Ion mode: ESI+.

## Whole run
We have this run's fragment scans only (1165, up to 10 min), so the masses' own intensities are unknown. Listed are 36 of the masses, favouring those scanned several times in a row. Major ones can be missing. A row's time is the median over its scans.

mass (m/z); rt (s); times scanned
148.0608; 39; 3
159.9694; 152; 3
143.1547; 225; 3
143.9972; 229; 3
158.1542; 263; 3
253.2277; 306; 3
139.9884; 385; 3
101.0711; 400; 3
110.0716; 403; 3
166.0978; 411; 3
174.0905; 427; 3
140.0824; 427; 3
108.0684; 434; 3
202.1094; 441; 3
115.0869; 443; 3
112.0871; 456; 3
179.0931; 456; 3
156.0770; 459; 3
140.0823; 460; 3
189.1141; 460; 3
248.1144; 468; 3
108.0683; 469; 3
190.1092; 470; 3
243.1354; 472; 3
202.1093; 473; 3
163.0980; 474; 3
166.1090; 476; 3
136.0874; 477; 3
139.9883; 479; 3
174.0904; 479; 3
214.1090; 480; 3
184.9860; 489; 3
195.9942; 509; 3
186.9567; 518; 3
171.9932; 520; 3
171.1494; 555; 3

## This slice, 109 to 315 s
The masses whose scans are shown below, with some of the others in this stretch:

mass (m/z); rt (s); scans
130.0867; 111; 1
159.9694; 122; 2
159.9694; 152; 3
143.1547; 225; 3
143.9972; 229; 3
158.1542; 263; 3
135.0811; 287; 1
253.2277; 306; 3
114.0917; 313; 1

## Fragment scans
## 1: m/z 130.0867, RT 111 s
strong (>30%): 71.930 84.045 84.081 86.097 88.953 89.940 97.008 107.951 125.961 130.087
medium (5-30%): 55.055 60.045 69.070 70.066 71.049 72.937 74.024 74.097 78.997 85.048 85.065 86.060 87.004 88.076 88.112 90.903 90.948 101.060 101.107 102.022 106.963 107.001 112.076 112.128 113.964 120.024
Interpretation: Likely formula C6H11NO2 ([M+H]+, ion C6H12NO2+).

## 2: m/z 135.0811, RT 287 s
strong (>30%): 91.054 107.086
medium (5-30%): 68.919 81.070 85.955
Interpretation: Best ion formula, uncertain: C9H11O+. (p = 0.81).
Peak assignments:
- m/z 81.070 C6H9+ (C3H2O lost)
- m/z 91.054 C7H7+ (C2H4O lost)
- m/z 107.086 C8H11+ (CO lost)
Structure candidates for C9H10O [M+H]+, most likely first:
- 3,4-Dimethylbenzaldehyde, Cc1ccc(C=O)cc1C: 24%
- other: 76%

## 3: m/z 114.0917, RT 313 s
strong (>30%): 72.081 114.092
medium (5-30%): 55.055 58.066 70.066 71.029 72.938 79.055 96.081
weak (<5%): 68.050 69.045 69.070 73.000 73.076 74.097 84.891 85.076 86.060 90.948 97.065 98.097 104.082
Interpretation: Likely formula C6H11NO ([M+H]+, ion C6H12NO+). (p = 0.87).
Peak assignments:
- m/z 55.055 C4H7+ (C2H5NO lost)
- m/z 58.066 C3H8N+ (C3H4O lost)
- m/z 68.050 C4H6N+ (C2H6O lost)
- m/z 69.070 C5H9+ (CH3NO lost)
- m/z 70.066 C4H8N+ (C2H4O lost)
- m/z 72.081 C4H10N+ (C2H2O lost)
- m/z 79.055 C6H7+ (H2O + NH3 lost)
- m/z 86.060 C4H8NO+ (C2H4 lost)
- m/z 96.081 C6H10N+ (H2O lost)
- m/z 97.065 C6H9O+ (NH3 lost)
- m/z 114.092 precursor
Structure candidates for C6H11NO [M+H]+, most likely first:
- 3-iminohexan-2-one, CCCC(=N)C(C)=O: 8%
- 2-Acetylpyrrolidine, CC(=O)C1CCCN1: 5%
- 5-iminohexan-2-one, CC(=N)CCC(C)=O: 3%
- other: 84%

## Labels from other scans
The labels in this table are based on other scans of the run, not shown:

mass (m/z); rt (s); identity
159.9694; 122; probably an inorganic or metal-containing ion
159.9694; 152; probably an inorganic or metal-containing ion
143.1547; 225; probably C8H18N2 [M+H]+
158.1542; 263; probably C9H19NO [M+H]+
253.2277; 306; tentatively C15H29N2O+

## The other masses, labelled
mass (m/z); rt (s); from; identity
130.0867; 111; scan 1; probably C6H11NO2 [M+H]+
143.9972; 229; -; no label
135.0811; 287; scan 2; tentatively C9H11O+
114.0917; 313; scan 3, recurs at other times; probably C6H11NO [M+H]+ (perhaps background, or a peak's tail)